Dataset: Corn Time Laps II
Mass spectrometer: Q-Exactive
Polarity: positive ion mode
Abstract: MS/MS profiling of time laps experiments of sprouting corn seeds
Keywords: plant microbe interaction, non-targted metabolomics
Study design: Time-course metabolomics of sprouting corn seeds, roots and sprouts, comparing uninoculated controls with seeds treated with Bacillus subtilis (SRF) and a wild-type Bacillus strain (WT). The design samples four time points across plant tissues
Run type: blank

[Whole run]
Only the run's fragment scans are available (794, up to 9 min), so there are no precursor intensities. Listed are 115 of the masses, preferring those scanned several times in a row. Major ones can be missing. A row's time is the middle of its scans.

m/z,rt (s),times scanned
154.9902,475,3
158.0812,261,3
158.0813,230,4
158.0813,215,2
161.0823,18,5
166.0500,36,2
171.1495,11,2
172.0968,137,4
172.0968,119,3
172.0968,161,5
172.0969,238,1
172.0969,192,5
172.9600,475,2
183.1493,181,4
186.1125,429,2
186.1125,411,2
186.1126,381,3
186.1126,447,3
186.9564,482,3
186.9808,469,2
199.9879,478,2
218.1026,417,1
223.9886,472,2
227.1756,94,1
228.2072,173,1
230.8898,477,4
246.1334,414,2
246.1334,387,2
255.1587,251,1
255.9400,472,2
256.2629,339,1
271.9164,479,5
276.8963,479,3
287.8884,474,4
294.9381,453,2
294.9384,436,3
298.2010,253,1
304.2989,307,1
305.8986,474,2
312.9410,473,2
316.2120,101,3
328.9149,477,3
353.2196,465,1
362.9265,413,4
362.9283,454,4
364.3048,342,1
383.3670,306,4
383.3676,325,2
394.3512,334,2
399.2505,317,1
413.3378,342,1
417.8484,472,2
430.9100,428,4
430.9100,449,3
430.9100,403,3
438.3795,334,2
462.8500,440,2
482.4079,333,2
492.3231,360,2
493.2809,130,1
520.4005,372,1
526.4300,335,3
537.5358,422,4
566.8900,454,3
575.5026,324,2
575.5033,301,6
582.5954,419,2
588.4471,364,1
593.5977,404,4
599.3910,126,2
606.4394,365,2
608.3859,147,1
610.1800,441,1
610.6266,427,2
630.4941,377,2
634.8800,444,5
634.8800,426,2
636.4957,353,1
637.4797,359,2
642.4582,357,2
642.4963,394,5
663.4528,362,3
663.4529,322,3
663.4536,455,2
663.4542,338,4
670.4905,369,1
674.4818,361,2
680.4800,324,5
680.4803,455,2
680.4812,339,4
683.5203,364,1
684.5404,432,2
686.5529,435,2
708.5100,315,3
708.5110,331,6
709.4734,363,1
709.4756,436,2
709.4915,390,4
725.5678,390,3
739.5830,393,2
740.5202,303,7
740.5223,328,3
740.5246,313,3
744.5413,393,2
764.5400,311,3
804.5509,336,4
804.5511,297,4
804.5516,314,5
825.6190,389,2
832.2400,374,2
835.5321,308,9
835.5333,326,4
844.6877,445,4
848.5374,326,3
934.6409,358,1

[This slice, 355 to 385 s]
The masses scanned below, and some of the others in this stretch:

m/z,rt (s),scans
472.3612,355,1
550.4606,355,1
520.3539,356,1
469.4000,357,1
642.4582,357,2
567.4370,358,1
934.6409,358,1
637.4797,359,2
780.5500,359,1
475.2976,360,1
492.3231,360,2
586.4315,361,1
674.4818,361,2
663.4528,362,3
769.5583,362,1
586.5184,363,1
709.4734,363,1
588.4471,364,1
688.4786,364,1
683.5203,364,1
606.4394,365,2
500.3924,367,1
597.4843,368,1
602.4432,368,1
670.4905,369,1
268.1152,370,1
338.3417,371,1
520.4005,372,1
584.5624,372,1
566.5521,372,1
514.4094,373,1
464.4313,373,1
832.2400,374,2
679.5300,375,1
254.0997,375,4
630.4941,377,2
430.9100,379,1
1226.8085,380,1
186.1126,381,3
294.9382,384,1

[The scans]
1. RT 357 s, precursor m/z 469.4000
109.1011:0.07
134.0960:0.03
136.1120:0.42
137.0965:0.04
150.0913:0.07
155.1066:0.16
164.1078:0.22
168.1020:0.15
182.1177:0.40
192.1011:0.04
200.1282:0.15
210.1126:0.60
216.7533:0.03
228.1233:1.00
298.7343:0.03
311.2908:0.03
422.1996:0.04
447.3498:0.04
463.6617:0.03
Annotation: Ranked ion formulas (unconfirmed): C27H53N2O4+, score 0.83. The first would be C27H52N2O4 as [M+H]+. If C27H53N2O4+: fragments: 228.1233 C11H18NO4+, 210.1126 C11H16NO3+, 200.1282 C10H18NO3+, 182.1177 C10H16NO2+, 168.1020 C9H14NO2+, 164.1078 C10H14NO+, 155.1066 C9H15O2+, 150.0913 C9H12NO+, 136.1120 C9H14N+, 109.1011 C8H13+. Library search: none.

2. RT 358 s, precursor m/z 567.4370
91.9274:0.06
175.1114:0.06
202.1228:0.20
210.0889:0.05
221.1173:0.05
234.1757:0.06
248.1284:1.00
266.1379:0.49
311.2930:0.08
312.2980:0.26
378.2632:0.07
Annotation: Tentative composition C32H59N2O6+. Confidence 0.66.
Peaks:
175.1114 = C12H15O+
202.1228 = C13H16NO+
221.1173 = C13H17O3+
248.1284 = C14H18NO3+
266.1379 = C14H20NO4+
311.2930 = C20H39O2+
378.2632 = C22H36NO4+ (C10H23NO2 lost)

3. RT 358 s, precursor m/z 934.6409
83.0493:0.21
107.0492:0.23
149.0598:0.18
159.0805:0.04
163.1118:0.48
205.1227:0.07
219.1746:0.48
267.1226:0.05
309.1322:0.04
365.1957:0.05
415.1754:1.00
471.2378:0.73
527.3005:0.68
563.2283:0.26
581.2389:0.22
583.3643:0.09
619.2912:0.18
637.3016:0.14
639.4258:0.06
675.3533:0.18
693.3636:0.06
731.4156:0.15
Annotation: Likely CC(C)(C)c1cc(CCC(=O)OCC(CO)(COC(=O)CCc2cc(C(C)(C)C)c(O)c(C(C)(C)C)c2)COC(=O)CCc2cc(C(C)(C)C)c(O)c(C(C)(C)C)c2)cc(C(C)(C)C)c1O (C56H84O10, [M+NH4]+). Confidence 0.75.
Possible structures for C56H84O10 [M+NH4]+ (probability):
CC(C)(C)c1cc(CCC(=O)OCC(CO)(COC(=O)CCc2cc(C(C)(C)C)c(O)c(C(C)(C)C)c2)COC(=O)CCc2cc(C(C)(C)C)c(O)c(C(C)(C)C)c2)cc(C(C)(C)C)c1O: 0.75
other: 0.25
Peaks:
83.0493 = C5H7O+
107.0492 = C7H7O+ hydroxybenzyl
149.0598 = C9H9O2+
159.0805 = C11H11O+
163.1118 = C11H15O+
205.1227 = C13H17O2+
219.1746 = C15H23O+ (piece *Cc1cc(C(C)(C)C)c(O)c(C(C)(C)C)c1)
267.1226 = C14H19O5+
365.1957 = C20H29O6+
415.1754 = C23H27O7+
471.2378 = C27H35O7+
527.3005 = C31H43O7+
581.2389 = C32H37O10+
583.3643 = C35H51O7+
637.3016 = C36H45O10+
639.4258 = C39H59O7+
693.3636 = C40H53O10+

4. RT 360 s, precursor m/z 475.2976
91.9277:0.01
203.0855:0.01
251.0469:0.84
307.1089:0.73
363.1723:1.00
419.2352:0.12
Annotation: Tentatively bis(2,4-ditert-butylphenyl) hydrogen phosphate, CC(C)(C)c1ccc(OP(=O)(O)Oc2ccc(C(C)(C)C)cc2C(C)(C)C)c(C(C)(C)C)c1 (C28H43O4P, [M+H]+). Confidence 0.59.
Possible structures for C28H43O4P [M+H]+ (probability):
bis(2,4-ditert-butylphenyl) hydrogen phosphate, CC(C)(C)c1ccc(OP(=O)(O)Oc2ccc(C(C)(C)C)cc2C(C)(C)C)c(C(C)(C)C)c1: 0.59
other: 0.41
Peaks:
251.0469 = C12H12O4P+
307.1089 = C16H20O4P+ (C12H24 lost)
363.1723 = C20H28O4P+ (C8H16 lost)
419.2352 = C24H36O4P+ (C4H8 lost)

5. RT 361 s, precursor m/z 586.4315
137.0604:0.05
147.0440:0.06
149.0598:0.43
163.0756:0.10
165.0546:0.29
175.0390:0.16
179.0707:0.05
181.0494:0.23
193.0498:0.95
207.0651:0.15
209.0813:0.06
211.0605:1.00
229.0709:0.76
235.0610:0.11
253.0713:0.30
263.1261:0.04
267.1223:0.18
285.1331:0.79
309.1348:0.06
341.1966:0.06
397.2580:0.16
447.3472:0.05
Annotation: Ion C32H60NO8+, likely [M+NH4]+ of C32H56O8; structure open. Confidence 0.73.
Peaks:
137.0604 = C8H9O2+
147.0440 = C9H7O2+
149.0598 = C9H9O2+
163.0756 = C10H11O2+
165.0546 = C9H9O3+
175.0390 = C10H7O3+
179.0707 = C10H11O3+
181.0494 = C9H9O4+
193.0498 = C10H9O4+
207.0651 = C11H11O4+
209.0813 = C11H13O4+
211.0605 = C10H11O5+
229.0709 = C10H13O6+
235.0610 = C12H11O5+
253.0713 = C12H13O6+
267.1223 = C14H19O5+
285.1331 = C14H21O6+
309.1348 = C16H21O6+
341.1966 = C18H29O6+
397.2580 = C22H37O6+ (C10H23NO2 lost)

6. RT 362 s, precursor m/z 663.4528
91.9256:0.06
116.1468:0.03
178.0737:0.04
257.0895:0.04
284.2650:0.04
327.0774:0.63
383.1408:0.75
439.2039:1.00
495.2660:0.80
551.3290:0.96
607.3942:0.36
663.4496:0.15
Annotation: Likely Tris(2,4-di-tert-butylphenyl)phosphate, CC(C)(C)c1ccc(OP(=O)(Oc2ccc(C(C)(C)C)cc2C(C)(C)C)Oc2ccc(C(C)(C)C)cc2C(C)(C)C)c(C(C)(C)C)c1 or a close isomer (C42H63O4P, [M+H]+). Confidence 0.78.
Possible structures for C42H63O4P [M+H]+ (probability):
Tris(2,4-di-tert-butylphenyl)phosphate, CC(C)(C)c1ccc(OP(=O)(Oc2ccc(C(C)(C)C)cc2C(C)(C)C)Oc2ccc(C(C)(C)C)cc2C(C)(C)C)c(C(C)(C)C)c1: 0.40
tris(3,5-ditert-butylphenyl) phosphate, CC(C)(C)c1cc(OP(=O)(Oc2cc(C(C)(C)C)cc(C(C)(C)C)c2)Oc2cc(C(C)(C)C)cc(C(C)(C)C)c2)cc(C(C)(C)C)c1: 0.05
tris[2-(2,4,4-trimethylpentan-2-yl)phenyl] phosphate, CC(C)(C)CC(C)(C)c1ccccc1OP(=O)(Oc1ccccc1C(C)(C)CC(C)(C)C)Oc1ccccc1C(C)(C)CC(C)(C)C: 0.05
other: 0.50
Peaks:
327.0774 = C18H16O4P+
383.1408 = C22H24O4P+
439.2039 = C26H32O4P+
495.2660 = C30H40O4P+ (C12H24 lost)
551.3290 = C34H48O4P+ (C8H16 lost)
607.3942 = C38H56O4P+ (C4H8 lost)
663.4496 = precursor

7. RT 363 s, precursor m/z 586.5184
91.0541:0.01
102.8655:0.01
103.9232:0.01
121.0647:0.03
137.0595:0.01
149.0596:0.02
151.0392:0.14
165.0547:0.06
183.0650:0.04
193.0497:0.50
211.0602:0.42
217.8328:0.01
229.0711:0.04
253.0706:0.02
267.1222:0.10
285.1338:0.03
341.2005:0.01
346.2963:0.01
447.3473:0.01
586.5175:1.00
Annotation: Tentative composition C36H69NNaO3+. This ion alone may not settle the call.

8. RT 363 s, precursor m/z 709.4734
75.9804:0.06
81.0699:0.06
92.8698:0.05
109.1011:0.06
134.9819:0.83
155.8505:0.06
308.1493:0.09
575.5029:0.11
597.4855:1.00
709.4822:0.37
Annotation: Tentative composition C38H71NaO8P+. A better scan would help confirm this. Confidence 0.53.
Possible structures for C38H71O8P [M+Na]+ (probability):
CCCCCC=CCC=CCCCCCCCC(=O)OC(COC(=O)CCCCCCCCCCCCCCC)COP(=O)(O)OC: 0.13
CCCC=CCC=CCCCCCCCC(=O)OC(COC(=O)CCCCCCCCCCCCCCCCC)COP(=O)(O)OC: 0.06
CCCCCCC=CCC=CCCCCCCCC(=O)OC(COC(=O)CCCCCCCCCCCCCC)COP(=O)(O)OC: 0.03
CCCCCC=CCC=CCCCCCCCCCC(=O)OC(COC(=O)CCCCCCCCCCCCC)COP(=O)(O)OC: 0.03
other: 0.75
Peaks:
81.0699 = C6H9+
109.1011 = C8H13+
134.9819 = CH5NaO4P+
709.4822 = precursor

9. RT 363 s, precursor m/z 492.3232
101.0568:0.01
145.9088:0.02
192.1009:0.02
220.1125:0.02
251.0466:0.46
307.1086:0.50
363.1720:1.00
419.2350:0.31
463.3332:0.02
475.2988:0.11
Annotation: Comes out with scan 4, and the two masses fit one molecule, C28H43O4P, as [M+H]+ there and [M+NH4]+ here. Tentatively bis(2,4-ditert-butylphenyl) hydrogen phosphate, CC(C)(C)c1ccc(OP(=O)(O)Oc2ccc(C(C)(C)C)cc2C(C)(C)C)c(C(C)(C)C)c1 (C28H43O4P, [M+NH4]+). Confidence 0.63.
Possible structures for C28H43O4P [M+NH4]+ (probability):
bis(2,4-ditert-butylphenyl) hydrogen phosphate, CC(C)(C)c1ccc(OP(=O)(O)Oc2ccc(C(C)(C)C)cc2C(C)(C)C)c(C(C)(C)C)c1: 0.63
bis(2,6-ditert-butylphenyl) hydrogen phosphate, CC(C)(C)c1cccc(C(C)(C)C)c1OP(=O)(O)Oc1c(C(C)(C)C)cccc1C(C)(C)C: 0.04
bis(3,5-ditert-butylphenyl) hydrogen phosphate, CC(C)(C)c1cc(OP(=O)(O)Oc2cc(C(C)(C)C)cc(C(C)(C)C)c2)cc(C(C)(C)C)c1: 0.03
other: 0.30
Peaks:
251.0466 = C12H12O4P+
307.1086 = C16H20O4P+ (C12H27N lost)
363.1720 = C20H28O4P+ (C8H19N lost)
419.2350 = C24H36O4P+ (C4H11N lost)
475.2988 = C28H44O4P+ (NH3 lost)

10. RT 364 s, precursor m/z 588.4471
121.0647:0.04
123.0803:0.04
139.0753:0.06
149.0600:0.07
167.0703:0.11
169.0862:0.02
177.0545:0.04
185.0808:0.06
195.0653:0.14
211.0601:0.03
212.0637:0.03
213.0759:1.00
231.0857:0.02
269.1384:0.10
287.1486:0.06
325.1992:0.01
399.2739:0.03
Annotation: Ion C32H62NO8+, likely [M+NH4]+ of C32H58O8; structure open. Confidence 0.88. Class: Carboxylic acids and derivatives.
Possible structures for C32H58O8 [M+NH4]+ (probability):
tris(2-ethylhexyl) 2-acetyloxypropane-1,2,3-tricarboxylate, CCCCC(CC)COC(=O)CC(CC(=O)OCC(CC)CCCC)(OC(C)=O)C(=O)OCC(CC)CCCC: 0.27
other: 0.73
Peaks:
139.0753 = C8H11O2+
149.0600 = C9H9O2+
167.0703 = C9H11O3+
177.0545 = C10H9O3+
185.0808 = C9H13O4+
195.0653 = C10H11O4+
213.0759 = C10H13O5+
269.1384 = C14H21O5+
287.1486 = C14H23O6+

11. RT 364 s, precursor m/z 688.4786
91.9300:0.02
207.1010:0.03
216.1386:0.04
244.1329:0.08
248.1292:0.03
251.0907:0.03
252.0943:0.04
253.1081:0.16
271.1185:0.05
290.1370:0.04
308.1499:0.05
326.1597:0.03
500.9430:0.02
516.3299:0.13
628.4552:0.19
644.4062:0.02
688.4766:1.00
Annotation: Precursor loses C2H4O2 to 628.4552. Ranked ion formulas (unconfirmed): C40H66NO8+, score 0.34. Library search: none.

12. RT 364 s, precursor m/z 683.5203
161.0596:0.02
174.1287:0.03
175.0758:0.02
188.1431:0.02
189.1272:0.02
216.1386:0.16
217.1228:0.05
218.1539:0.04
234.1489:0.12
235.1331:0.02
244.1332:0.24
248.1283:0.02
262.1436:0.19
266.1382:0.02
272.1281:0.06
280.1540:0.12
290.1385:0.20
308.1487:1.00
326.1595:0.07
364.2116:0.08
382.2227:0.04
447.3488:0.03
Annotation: Tentative composition C38H71N2O8+. Confidence 0.58.
Peaks:
216.1386 = C14H18NO+
217.1228 = C14H17O2+
218.1539 = C14H20NO+
234.1489 = C14H20NO2+
244.1332 = C15H18NO2+
262.1436 = C15H20NO3+
272.1281 = C16H18NO3+
280.1540 = C15H22NO4+
290.1385 = C16H20NO4+
308.1487 = C16H22NO5+
326.1595 = C16H24NO6+
364.2116 = C20H30NO5+
382.2227 = C20H32NO6+

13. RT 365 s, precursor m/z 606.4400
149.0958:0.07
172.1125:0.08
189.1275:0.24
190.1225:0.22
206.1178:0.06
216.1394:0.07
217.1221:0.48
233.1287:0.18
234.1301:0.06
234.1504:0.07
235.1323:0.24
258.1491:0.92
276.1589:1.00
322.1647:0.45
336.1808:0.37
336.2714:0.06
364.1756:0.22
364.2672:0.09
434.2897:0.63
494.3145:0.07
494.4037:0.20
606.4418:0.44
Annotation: By mass alone: 172.1125 C12H14N+. Ranked ion formulas (unconfirmed): C35H60NO7+, score 0.21. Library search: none.

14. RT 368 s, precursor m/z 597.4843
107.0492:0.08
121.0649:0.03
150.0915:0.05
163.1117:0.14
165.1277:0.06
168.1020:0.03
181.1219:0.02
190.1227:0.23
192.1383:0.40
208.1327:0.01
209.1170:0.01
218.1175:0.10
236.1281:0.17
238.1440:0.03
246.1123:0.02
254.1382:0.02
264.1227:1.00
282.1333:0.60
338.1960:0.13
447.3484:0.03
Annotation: Tentative composition C34H65N2O6+. This ion alone may not settle the call. Confidence 0.64.
Peaks:
107.0492 = C7H7O+
150.0915 = C9H12NO+
163.1117 = C11H15O+
165.1277 = C11H17O+
190.1227 = C12H16NO+
192.1383 = C12H18NO+
218.1175 = C13H16NO2+
236.1281 = C13H18NO3+
264.1227 = C14H18NO4+
282.1333 = C14H20NO5+

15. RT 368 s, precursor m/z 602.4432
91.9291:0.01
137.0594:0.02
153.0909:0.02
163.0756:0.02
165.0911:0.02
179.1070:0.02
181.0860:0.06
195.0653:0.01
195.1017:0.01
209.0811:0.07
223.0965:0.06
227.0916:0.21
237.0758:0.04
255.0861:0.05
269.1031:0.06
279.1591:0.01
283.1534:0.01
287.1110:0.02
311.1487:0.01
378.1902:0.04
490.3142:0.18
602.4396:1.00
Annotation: Tentative composition C34H61NNaO6+. A better scan would help confirm this. Confidence 0.69.
Peaks:
137.0594 = C8H9O2+
153.0909 = C9H13O2+
163.0756 = C10H11O2+
165.0911 = C10H13O2+
179.1070 = C11H15O2+
181.0860 = C10H13O3+
195.0653 = C10H11O4+
195.1017 = C11H15O3+
209.0811 = C11H13O4+
223.0965 = C12H15O4+
227.0916 = C11H15O5+
237.0758 = C12H13O5+
255.0861 = C12H15O6+
269.1031 = C13H17O6+
279.1591 = C16H23O4+
311.1487 = C16H23O6+
378.1902 = C18H29NNaO6+
490.3142 = C26H45NNaO6+ (C8H16 lost)
602.4396 = precursor

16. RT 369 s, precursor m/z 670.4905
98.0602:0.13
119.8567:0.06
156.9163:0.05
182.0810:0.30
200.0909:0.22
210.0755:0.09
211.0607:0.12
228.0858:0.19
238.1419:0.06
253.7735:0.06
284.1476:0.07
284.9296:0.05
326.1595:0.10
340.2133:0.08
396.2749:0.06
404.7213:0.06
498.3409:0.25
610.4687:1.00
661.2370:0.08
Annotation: Precursor loses C2H4O2 to 610.4687. Ranked ion formulas (unconfirmed): C37H68NO9+, score 0.30. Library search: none.

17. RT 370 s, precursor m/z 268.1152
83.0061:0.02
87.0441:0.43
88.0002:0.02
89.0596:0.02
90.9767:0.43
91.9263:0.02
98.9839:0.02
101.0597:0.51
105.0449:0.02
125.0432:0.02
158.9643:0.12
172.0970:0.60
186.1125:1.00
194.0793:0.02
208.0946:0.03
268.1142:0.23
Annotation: Ion C11H19NNaO5+, likely [M+Na]+ of C11H19NO5; structure open. This ion alone may not settle the call. Confidence 0.82.
Peaks:
87.0441 = C4H7O2+ (C7H12NNaO3 lost)
101.0597 = C5H9O2+ (C6H10NNaO3 lost)
172.0970 = C8H14NO3+ (C3H5NaO2 lost)
186.1125 = C9H16NO3+ (C2H3NaO2 lost)
268.1142 = precursor

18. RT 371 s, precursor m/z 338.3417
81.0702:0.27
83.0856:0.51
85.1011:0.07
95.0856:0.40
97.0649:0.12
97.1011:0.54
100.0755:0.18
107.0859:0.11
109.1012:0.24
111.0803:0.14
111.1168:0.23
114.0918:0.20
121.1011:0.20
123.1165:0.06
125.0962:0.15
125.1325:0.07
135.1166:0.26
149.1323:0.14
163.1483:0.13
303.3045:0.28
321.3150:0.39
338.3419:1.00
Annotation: Ion C22H44NO+, likely [M+H]+ of C22H43NO; structure open. Confidence 0.97.
Peaks:
81.0702 = C6H9+
83.0856 = C6H11+
85.1011 = C6H13+
95.0856 = C7H11+
97.0649 = C6H9O+
97.1011 = C7H13+
100.0755 = C5H10NO+
107.0859 = C8H11+
109.1012 = C8H13+
111.0803 = C7H11O+
111.1168 = C8H15+
114.0918 = C6H12NO+
121.1011 = C9H13+
123.1165 = C9H15+
125.0962 = C8H13O+
125.1325 = C9H17+
135.1166 = C10H15+
149.1323 = C11H17+
163.1483 = C12H19+
303.3045 = C22H39+ (H2O + NH3 lost)
321.3150 = C22H41O+ (NH3 lost)
338.3419 = precursor

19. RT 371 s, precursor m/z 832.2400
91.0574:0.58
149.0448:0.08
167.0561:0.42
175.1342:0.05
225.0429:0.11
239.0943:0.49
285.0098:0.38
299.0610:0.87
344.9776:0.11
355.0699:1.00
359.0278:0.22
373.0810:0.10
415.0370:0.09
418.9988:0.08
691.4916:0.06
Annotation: Reads as siloxane background ion. Confidence 0.95.

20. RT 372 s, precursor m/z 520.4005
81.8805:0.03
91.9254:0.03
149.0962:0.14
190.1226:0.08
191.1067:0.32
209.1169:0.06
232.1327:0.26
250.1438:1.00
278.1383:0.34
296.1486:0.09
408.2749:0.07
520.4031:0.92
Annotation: Ranked ion formulas (unconfirmed): C31H54NO5+, score 0.78. If C31H54NO5+: fragments: 408.2749 C23H38NO5+, 296.1486 C15H22NO5+, 278.1383 C15H20NO4+, 250.1438 C14H20NO3+, 232.1327 C14H18NO2+, 209.1169 C12H17O3+, 191.1067 C12H15O2+, 190.1226 C12H16NO+, 149.0962 C10H13O+. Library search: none.

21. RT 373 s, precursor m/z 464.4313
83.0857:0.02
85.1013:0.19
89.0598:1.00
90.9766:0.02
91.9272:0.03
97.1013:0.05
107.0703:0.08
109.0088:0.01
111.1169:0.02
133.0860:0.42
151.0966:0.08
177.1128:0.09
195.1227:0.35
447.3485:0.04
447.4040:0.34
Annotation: Tentatively 2-[2-[2-(2-octadecoxyethoxy)ethoxy]ethoxy]ethanol, CCCCCCCCCCCCCCCCCCOCCOCCOCCOCCO or a related isomer (C26H54O5, [M+NH4]+). Confidence 0.69.
Peaks:
85.1013 = C6H13+
97.1013 = C7H13+
107.0703 = C4H11O3+
151.0966 = C6H15O4+
195.1227 = C8H19O5+
447.4040 = C26H55O5+ (NH3 lost)

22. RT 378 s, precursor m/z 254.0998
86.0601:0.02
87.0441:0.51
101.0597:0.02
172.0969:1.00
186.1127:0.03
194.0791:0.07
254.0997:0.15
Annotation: Tentatively 2-[acetyl(2-acetyloxyethyl)amino]ethyl acetate, CC(=O)OCCN(CCOC(C)=O)C(C)=O (C10H17NO5, [M+Na]+). Confidence 0.65.
Possible structures for C10H17NO5 [M+Na]+ (probability):
2-[acetyl(2-acetyloxyethyl)amino]ethyl acetate, CC(=O)OCCN(CCOC(C)=O)C(C)=O: 0.65
other: 0.35
Peaks:
87.0441 = C4H7O2+ (C6H10NNaO3 lost)
172.0969 = C8H14NO3+ (C2H3NaO2 lost)
194.0791 = C8H13NNaO3+ (C2H4O2 lost)
254.0997 = precursor

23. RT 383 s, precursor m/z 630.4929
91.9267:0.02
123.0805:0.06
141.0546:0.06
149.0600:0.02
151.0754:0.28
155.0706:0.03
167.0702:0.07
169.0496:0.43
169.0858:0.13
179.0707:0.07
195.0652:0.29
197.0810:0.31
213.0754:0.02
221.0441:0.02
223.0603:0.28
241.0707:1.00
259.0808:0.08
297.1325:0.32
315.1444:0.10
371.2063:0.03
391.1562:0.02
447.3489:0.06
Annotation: Ion C35H68NO8+, likely [M+NH4]+ of C35H64O8; structure open. Confidence 0.82.
Peaks:
123.0805 = C8H11O+
141.0546 = C7H9O3+
151.0754 = C9H11O2+
167.0702 = C9H11O3+
169.0496 = C8H9O4+
169.0858 = C9H13O3+
179.0707 = C10H11O3+
195.0652 = C10H11O4+
197.0810 = C10H13O4+
223.0603 = C11H11O5+
241.0707 = C11H13O6+
259.0808 = C11H15O7+
297.1325 = C15H21O6+
315.1444 = C15H23O7+

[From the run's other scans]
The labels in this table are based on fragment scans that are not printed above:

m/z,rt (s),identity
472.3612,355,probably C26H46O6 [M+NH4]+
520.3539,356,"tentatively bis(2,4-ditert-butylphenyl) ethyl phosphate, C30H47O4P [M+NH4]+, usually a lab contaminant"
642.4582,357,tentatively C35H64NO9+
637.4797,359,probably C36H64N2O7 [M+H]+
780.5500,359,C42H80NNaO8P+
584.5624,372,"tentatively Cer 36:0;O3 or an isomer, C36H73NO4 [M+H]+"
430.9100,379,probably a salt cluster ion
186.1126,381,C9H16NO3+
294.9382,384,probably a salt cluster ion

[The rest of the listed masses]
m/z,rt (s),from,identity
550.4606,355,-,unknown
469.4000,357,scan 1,unknown
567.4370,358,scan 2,tentatively C32H59N2O6+
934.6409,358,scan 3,"likely CC(C)(C)c1cc(CCC(=O)OCC(CO)(COC(=O)CCc2cc(C(C)(C)C)c(O)c(C(C)(C)C)c2)COC(=O)CCc2cc(C(C)(C)C)c(O)c(C(C)(C)C)c2)cc(C(C)(C)C)c1O, C56H84O10 [M+NH4]+, usually a lab contaminant"
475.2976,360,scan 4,"tentatively bis(2,4-ditert-butylphenyl) hydrogen phosphate, C28H43O4P [M+H]+, usually a lab contaminant"
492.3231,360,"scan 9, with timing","probably [M+NH4]+ of the molecule that gives 475.2976 (C28H43O4P), usually a lab contaminant"
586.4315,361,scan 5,probably C32H56O8 [M+NH4]+
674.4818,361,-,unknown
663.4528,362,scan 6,"likely Tris(2,4-di-tert-butylphenyl)phosphate or an isomer, C42H63O4P [M+H]+, usually a lab contaminant"
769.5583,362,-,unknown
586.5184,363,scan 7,tentatively C36H69NNaO3+
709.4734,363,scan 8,tentatively C38H71NaO8P+
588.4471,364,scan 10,probably C32H58O8 [M+NH4]+
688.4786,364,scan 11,unknown
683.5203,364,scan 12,tentatively C38H71N2O8+
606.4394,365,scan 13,unknown
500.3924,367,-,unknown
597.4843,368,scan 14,tentatively C34H65N2O6+
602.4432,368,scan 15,tentatively C34H61NNaO6+
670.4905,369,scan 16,unknown
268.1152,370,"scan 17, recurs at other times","probably C11H19NO5 [M+Na]+ (perhaps background, or a peak's tail)"
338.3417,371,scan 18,probably C22H43NO [M+H]+
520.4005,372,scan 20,unknown
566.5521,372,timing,probably [M+H-H2O]+ of the molecule that gives 584.5624 (tentatively Cer 36:0;O3 or an isomer)
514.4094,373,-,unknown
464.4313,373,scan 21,"tentatively 2-[2-[2-(2-octadecoxyethoxy)ethoxy]ethoxy]ethanol or an isomer, C26H54O5 [M+NH4]+, usually a lab contaminant"
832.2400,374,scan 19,probably a siloxane background ion
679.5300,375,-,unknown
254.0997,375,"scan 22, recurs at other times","tentatively 2-[acetyl(2-acetyloxyethyl)amino]ethyl acetate, C10H17NO5 [M+Na]+, usually a lab contaminant (perhaps background, or a peak's tail)"
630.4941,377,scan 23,probably C35H64O8 [M+NH4]+
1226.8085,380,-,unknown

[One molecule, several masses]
- At 360 s, 2 masses probably come from one molecule, tentatively bis(2,4-ditert-butylphenyl) hydrogen phosphate (C28H43O4P), usually a lab contaminant: 475.2976 [M+H]+ and 492.3231 [M+NH4]+.
- At 372 s, 2 masses probably come from one molecule, tentatively Cer 36:0;O3 or an isomer (C36H73NO4): 584.5624 [M+H]+ and 566.5521 [M+H-H2O]+.